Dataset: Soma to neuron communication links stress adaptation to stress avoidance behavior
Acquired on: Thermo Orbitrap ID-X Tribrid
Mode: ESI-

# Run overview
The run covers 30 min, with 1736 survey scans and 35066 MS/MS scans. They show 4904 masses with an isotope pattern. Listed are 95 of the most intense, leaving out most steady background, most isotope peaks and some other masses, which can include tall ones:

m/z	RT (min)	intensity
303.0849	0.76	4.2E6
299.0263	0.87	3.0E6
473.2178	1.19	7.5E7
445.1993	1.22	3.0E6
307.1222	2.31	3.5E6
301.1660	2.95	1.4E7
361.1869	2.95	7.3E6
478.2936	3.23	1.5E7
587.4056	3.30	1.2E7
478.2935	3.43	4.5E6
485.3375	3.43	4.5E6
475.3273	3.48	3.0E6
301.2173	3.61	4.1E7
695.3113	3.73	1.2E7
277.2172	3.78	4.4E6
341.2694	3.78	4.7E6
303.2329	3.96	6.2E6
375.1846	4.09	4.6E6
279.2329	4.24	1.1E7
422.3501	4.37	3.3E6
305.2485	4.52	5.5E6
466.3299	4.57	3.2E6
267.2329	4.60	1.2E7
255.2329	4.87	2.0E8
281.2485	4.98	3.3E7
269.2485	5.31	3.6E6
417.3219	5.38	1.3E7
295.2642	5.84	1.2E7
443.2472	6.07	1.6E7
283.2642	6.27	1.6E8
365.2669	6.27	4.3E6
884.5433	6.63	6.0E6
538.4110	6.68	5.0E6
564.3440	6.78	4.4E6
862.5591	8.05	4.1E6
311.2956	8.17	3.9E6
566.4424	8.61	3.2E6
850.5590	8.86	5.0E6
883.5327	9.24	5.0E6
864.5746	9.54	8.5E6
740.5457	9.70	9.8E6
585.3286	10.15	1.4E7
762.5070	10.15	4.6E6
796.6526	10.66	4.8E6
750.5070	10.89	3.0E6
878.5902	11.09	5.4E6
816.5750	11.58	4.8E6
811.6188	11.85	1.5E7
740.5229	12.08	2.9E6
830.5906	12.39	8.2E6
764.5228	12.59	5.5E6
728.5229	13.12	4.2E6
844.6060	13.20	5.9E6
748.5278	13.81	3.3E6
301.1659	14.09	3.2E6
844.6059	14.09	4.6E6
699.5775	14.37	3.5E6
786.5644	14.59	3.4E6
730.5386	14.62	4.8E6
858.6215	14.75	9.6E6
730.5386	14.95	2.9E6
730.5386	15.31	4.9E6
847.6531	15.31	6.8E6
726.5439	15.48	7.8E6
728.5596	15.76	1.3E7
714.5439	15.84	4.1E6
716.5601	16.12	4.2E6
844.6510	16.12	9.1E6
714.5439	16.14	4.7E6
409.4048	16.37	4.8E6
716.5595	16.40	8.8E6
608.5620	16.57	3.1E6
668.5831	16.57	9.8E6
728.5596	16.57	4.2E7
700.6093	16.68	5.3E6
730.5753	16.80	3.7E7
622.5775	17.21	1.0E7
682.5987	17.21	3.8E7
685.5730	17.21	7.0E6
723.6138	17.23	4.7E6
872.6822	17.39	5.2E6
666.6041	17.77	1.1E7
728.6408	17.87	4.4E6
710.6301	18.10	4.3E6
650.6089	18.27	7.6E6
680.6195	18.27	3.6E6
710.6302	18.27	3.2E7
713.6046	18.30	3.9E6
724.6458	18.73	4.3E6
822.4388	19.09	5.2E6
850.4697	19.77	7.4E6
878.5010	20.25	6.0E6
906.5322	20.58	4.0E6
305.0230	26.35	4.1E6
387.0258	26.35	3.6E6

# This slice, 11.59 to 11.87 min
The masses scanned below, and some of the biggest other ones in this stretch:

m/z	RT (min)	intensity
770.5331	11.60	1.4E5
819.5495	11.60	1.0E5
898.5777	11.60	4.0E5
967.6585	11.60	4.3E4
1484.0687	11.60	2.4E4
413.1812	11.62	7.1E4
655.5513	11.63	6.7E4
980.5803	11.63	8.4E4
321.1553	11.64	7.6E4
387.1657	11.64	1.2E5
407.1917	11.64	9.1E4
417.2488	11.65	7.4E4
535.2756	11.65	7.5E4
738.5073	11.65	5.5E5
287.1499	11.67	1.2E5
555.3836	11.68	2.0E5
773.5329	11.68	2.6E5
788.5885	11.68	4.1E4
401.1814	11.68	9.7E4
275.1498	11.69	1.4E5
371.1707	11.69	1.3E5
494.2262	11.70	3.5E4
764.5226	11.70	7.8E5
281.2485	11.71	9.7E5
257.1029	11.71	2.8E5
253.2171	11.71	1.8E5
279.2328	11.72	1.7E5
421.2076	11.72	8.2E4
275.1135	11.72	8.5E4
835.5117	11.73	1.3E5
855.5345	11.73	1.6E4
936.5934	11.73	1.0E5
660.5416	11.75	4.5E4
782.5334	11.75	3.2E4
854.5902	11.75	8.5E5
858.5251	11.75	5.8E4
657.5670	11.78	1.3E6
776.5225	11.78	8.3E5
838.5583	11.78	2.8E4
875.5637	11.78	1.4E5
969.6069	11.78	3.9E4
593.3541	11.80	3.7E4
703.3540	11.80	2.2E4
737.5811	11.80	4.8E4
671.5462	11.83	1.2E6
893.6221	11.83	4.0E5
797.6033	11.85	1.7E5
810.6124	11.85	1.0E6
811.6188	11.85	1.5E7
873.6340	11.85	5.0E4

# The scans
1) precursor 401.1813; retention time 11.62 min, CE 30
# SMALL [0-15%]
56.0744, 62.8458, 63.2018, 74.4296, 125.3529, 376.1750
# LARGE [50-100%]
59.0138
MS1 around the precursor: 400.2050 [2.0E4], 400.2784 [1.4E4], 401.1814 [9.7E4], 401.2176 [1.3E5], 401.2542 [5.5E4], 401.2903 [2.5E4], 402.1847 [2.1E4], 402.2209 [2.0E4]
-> Tentative composition C19H29O9-. (p = 0.88) The spectrum may be mixed.
Peaks: 59.0138 = C2H3O2- | 376.1750 = C17H28O9-•

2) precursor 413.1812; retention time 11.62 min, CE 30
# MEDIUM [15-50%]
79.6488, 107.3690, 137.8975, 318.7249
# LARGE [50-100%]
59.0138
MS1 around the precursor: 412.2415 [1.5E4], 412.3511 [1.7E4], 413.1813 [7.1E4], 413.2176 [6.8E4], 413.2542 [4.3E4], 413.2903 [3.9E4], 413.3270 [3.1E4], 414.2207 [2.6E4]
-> Tentative composition C20H29O9-. Some main peaks are unassigned, so the spectrum may be mixed. The spectrum may be mixed.

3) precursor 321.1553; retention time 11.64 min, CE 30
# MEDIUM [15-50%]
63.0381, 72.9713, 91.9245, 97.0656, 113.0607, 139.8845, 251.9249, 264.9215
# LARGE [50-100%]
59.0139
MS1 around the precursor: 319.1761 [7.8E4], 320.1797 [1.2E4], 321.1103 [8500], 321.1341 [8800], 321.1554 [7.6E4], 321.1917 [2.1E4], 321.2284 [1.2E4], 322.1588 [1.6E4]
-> Tentative composition C14H25O8-. (p = 0.65).
Peaks: 59.0139 = C2H3O2- | 97.0656 = C6H9O- | 113.0607 = C6H9O2-

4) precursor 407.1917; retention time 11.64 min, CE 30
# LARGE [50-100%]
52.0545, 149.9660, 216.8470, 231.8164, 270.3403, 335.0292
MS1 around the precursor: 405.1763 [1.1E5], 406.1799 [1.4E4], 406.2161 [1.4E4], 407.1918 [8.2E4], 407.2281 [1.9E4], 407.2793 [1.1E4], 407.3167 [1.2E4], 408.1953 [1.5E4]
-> The ion is C18H31O10-. This scan alone may not settle the call. Some main peaks are unassigned, so the spectrum may be mixed.

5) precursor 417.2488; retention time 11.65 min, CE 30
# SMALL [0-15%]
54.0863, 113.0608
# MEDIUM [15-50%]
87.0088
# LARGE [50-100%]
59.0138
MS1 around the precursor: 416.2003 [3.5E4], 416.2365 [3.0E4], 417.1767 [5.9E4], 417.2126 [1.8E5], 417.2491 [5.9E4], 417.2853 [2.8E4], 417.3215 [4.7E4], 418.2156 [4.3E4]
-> The ion is C21H37O8-. (p = 0.95) The spectrum may be mixed.
Peaks: 59.0138 = C2H3O2- | 87.0088 = C3H3O3- | 113.0608 = C6H9O2-

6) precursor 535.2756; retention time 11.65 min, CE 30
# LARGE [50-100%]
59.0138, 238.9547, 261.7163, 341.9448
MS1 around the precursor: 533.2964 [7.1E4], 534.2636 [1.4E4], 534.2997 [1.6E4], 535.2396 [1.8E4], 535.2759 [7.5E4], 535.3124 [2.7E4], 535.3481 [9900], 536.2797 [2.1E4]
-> Tentative composition C25H43O12-. Another ion of the same compound would help confirm this. Some main peaks are unassigned, so the spectrum may be mixed.

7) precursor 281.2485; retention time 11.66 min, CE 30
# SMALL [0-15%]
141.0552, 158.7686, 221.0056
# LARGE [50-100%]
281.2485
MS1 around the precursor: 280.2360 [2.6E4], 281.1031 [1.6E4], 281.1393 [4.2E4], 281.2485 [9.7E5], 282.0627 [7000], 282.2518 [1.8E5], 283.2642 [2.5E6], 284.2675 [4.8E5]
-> The ion is C18H33O2-. This scan alone may not settle the call.

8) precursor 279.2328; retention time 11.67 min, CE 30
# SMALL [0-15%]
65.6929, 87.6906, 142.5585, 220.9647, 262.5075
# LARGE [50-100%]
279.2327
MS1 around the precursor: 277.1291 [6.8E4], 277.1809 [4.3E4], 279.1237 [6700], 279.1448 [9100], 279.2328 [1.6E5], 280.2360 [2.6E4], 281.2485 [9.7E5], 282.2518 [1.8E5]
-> Tentative composition C18H31O2-. Another ion of the same compound would help confirm this.

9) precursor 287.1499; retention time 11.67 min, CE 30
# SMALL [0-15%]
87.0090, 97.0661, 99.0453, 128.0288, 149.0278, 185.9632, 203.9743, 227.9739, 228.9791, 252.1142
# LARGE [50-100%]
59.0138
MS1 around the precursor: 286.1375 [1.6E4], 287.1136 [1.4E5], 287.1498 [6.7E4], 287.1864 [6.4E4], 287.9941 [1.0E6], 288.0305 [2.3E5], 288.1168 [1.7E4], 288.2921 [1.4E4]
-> Tentative composition C14H23O6-. (p = 0.57) The spectrum may be mixed.
Peaks: 59.0138 = C2H3O2- | 99.0453 = C5H7O2-

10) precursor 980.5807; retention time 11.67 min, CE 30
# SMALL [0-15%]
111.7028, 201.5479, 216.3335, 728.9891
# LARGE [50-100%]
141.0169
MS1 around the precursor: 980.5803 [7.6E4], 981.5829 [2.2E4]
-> The ion is C50H86F3NO12P-. Another ion of the same compound would help confirm this. (p = 0.92).
Peaks: 141.0169 = C4H4F3O2-

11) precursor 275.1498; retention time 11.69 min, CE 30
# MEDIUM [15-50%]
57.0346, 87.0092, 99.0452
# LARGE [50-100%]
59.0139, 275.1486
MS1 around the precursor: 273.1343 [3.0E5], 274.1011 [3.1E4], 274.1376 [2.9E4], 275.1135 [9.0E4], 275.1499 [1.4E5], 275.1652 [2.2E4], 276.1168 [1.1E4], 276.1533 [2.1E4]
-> Ion C13H23O6-, likely [M-H]- of C13H24O6; structure open. (p = 0.71).
Peaks: 57.0346 = C3H5O- | 59.0139 = C2H3O2- | 87.0092 = C3H3O3- | 99.0452 = C5H7O2- | 275.1486 = C13H23O6- precursor

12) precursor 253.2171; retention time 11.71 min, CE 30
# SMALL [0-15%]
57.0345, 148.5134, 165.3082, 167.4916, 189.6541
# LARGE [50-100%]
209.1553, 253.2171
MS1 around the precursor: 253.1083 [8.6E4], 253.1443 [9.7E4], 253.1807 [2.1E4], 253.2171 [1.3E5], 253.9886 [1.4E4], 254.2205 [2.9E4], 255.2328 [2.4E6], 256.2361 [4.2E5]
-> Ion C16H29O2-, likely [M-H]- of C16H30O2; structure open. (p = 0.98) The spectrum may be mixed.
Peaks: 57.0345 = C3H5O- | 209.1553 = C13H21O2- (C3H8 lost) | 253.2171 = C16H29O2- precursor

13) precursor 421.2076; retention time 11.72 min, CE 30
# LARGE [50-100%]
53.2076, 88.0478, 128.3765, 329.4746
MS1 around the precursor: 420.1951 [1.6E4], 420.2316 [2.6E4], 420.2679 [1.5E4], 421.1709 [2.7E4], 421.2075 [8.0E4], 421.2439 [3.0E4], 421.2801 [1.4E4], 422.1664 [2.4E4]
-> Tentative composition C19H33O10-. This scan alone may not settle the call. Some main peaks are unassigned, so the spectrum may be mixed.

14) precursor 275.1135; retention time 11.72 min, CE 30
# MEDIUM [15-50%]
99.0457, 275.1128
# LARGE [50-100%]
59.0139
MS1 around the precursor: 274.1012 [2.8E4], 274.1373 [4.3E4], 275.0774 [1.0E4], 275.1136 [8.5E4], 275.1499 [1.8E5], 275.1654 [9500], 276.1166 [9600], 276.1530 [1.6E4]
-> Tentative composition C12H19O7-. (p = 0.66) The spectrum may be mixed.
Peaks: 59.0139 = C2H3O2- | 99.0457 = C5H7O2- | 275.1128 = C12H19O7- precursor

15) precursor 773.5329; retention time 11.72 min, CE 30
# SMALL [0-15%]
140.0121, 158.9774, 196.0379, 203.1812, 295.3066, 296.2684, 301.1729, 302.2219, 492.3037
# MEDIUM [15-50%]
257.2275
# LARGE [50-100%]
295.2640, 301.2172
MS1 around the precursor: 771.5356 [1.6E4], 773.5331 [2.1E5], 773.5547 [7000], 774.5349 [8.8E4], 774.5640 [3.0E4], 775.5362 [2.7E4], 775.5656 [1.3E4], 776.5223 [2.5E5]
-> Ion C42H78O10P-, likely [M-H]- of C42H79O10P; structure open. (p = 0.85). Likely class: Glycerophospholipids. This scan alone may not settle the call.
Peaks: 257.2275 = C19H29- | 295.2640 = C19H35O2- | 301.2172 = C20H29O2-

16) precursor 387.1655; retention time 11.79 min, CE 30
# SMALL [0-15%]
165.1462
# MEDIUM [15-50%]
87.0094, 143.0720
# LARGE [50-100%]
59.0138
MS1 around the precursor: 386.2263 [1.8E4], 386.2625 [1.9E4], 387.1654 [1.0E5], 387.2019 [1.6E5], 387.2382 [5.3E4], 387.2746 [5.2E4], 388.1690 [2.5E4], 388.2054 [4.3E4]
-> The ion is C18H27O9-. (p = 0.99).
Peaks: 59.0138 = C2H3O2- | 87.0094 = C3H3O3- | 143.0720 = C7H11O3-

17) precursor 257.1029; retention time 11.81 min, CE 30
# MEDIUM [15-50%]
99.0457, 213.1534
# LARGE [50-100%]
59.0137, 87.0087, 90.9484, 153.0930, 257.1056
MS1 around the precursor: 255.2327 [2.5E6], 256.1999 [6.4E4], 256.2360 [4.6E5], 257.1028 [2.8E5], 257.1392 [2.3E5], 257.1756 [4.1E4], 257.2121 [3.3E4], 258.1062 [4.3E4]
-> Tentative composition C12H17O6-. (p = 0.65) The spectrum may be mixed.
Possible structures for C12H18O6 [M-H]- (probability): 3,5-diacetyloxy-4-methylcyclohexane-1-carboxylic acid, CC(=O)OC1CC(C(=O)O)CC(OC(C)=O)C1C (0.22) | CC(C)=CC(=O)OCCOCCOC1OC2OC12 (0.04) | CC1(C)C(=O)C1(O)C1(O)C(C)(C)C1(O)C(O)C=O (0.04) | other (0.70)
Peaks: 59.0137 = C2H3O2- | 87.0087 = C3H3O3- | 99.0457 = C5H7O2- | 153.0930 = C9H13O2- | 257.1056 = C12H17O6- precursor

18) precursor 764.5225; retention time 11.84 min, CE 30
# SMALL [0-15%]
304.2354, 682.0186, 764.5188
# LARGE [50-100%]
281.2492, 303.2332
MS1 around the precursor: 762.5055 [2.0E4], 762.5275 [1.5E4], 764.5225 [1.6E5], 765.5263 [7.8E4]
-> Ion C43H75NO8P-, likely [M-H]- of C43H76NO8P; structure open. (p = 0.99). Likely class: Glycerophospholipids.
Peaks: 281.2492 = C18H33O2- | 303.2332 = C20H31O2- | 764.5188 = C43H75NO8P- precursor

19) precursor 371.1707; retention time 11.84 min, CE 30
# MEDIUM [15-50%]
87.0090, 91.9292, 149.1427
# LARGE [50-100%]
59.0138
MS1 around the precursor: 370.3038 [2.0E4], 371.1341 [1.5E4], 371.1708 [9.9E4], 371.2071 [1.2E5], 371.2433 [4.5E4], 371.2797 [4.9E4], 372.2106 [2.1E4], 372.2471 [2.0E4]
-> The ion is C18H27O8-. (p = 0.92).
Peaks: 59.0138 = C2H3O2- | 87.0090 = C3H3O3-

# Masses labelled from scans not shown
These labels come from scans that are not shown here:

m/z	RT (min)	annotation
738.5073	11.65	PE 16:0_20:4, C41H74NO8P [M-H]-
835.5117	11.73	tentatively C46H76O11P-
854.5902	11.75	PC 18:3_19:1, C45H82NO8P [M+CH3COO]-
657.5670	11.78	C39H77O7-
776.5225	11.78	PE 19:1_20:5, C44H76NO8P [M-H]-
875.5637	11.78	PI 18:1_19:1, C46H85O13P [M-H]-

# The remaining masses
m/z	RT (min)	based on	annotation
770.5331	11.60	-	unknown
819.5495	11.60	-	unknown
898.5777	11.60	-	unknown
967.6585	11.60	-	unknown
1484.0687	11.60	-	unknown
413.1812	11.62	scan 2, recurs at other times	tentatively C20H29O9- (the spectrum may be mixed) (perhaps background, or a peak's tail)
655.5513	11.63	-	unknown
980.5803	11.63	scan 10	probably C50H86F3NO12P-
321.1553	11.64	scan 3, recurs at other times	tentatively C14H25O8- (perhaps background, or a peak's tail)
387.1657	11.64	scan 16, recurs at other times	C18H27O9- (perhaps background, or a peak's tail)
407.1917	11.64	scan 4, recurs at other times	probably C18H31O10- (the spectrum may be mixed) (perhaps background, or a peak's tail)
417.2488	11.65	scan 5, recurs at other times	C21H37O8- (the spectrum may be mixed) (perhaps background, or a peak's tail)
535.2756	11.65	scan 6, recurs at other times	tentatively C25H43O12- (the spectrum may be mixed) (perhaps background, or a peak's tail)
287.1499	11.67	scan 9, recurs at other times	tentatively C14H23O6- (the spectrum may be mixed) (perhaps background, or a peak's tail)
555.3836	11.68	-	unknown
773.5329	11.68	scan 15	probably C42H79O10P [M-H]-
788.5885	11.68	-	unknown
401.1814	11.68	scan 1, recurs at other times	tentatively C19H29O9- (the spectrum may be mixed) (perhaps background, or a peak's tail)
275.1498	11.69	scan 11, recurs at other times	probably C13H24O6 [M-H]- (perhaps background, or a peak's tail)
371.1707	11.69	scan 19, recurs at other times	C18H27O8- (perhaps background, or a peak's tail)
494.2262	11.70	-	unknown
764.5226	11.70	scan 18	probably C43H76NO8P [M-H]-
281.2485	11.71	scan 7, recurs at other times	probably C18H33O2- (perhaps background, or a peak's tail)
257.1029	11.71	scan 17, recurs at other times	tentatively C12H17O6- (the spectrum may be mixed) (perhaps background, or a peak's tail)
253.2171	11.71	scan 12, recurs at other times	probably C16H30O2 [M-H]- (the spectrum may be mixed) (perhaps background, or a peak's tail)
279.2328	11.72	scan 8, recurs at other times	tentatively C18H31O2- (perhaps background, or a peak's tail)
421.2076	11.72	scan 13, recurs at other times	tentatively C19H33O10- (the spectrum may be mixed) (perhaps background, or a peak's tail)
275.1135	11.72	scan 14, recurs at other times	tentatively C12H19O7- (the spectrum may be mixed) (perhaps background, or a peak's tail)
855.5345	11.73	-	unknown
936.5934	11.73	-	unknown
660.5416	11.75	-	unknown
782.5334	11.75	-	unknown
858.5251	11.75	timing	probably [M-H+CH3COONa]- of the molecule that gives 776.5225 (PE 19:1_20:5)
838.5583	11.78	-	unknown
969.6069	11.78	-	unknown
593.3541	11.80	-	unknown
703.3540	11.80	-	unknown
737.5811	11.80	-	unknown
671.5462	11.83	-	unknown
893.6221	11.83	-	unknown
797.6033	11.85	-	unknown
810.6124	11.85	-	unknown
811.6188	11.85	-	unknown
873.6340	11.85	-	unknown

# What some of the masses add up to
- At 11.78 min, 2 masses probably come from one molecule, PE 19:1_20:5 (C44H76NO8P): 776.5225 [M-H]- and 858.5251 [M-H+CH3COONa]-.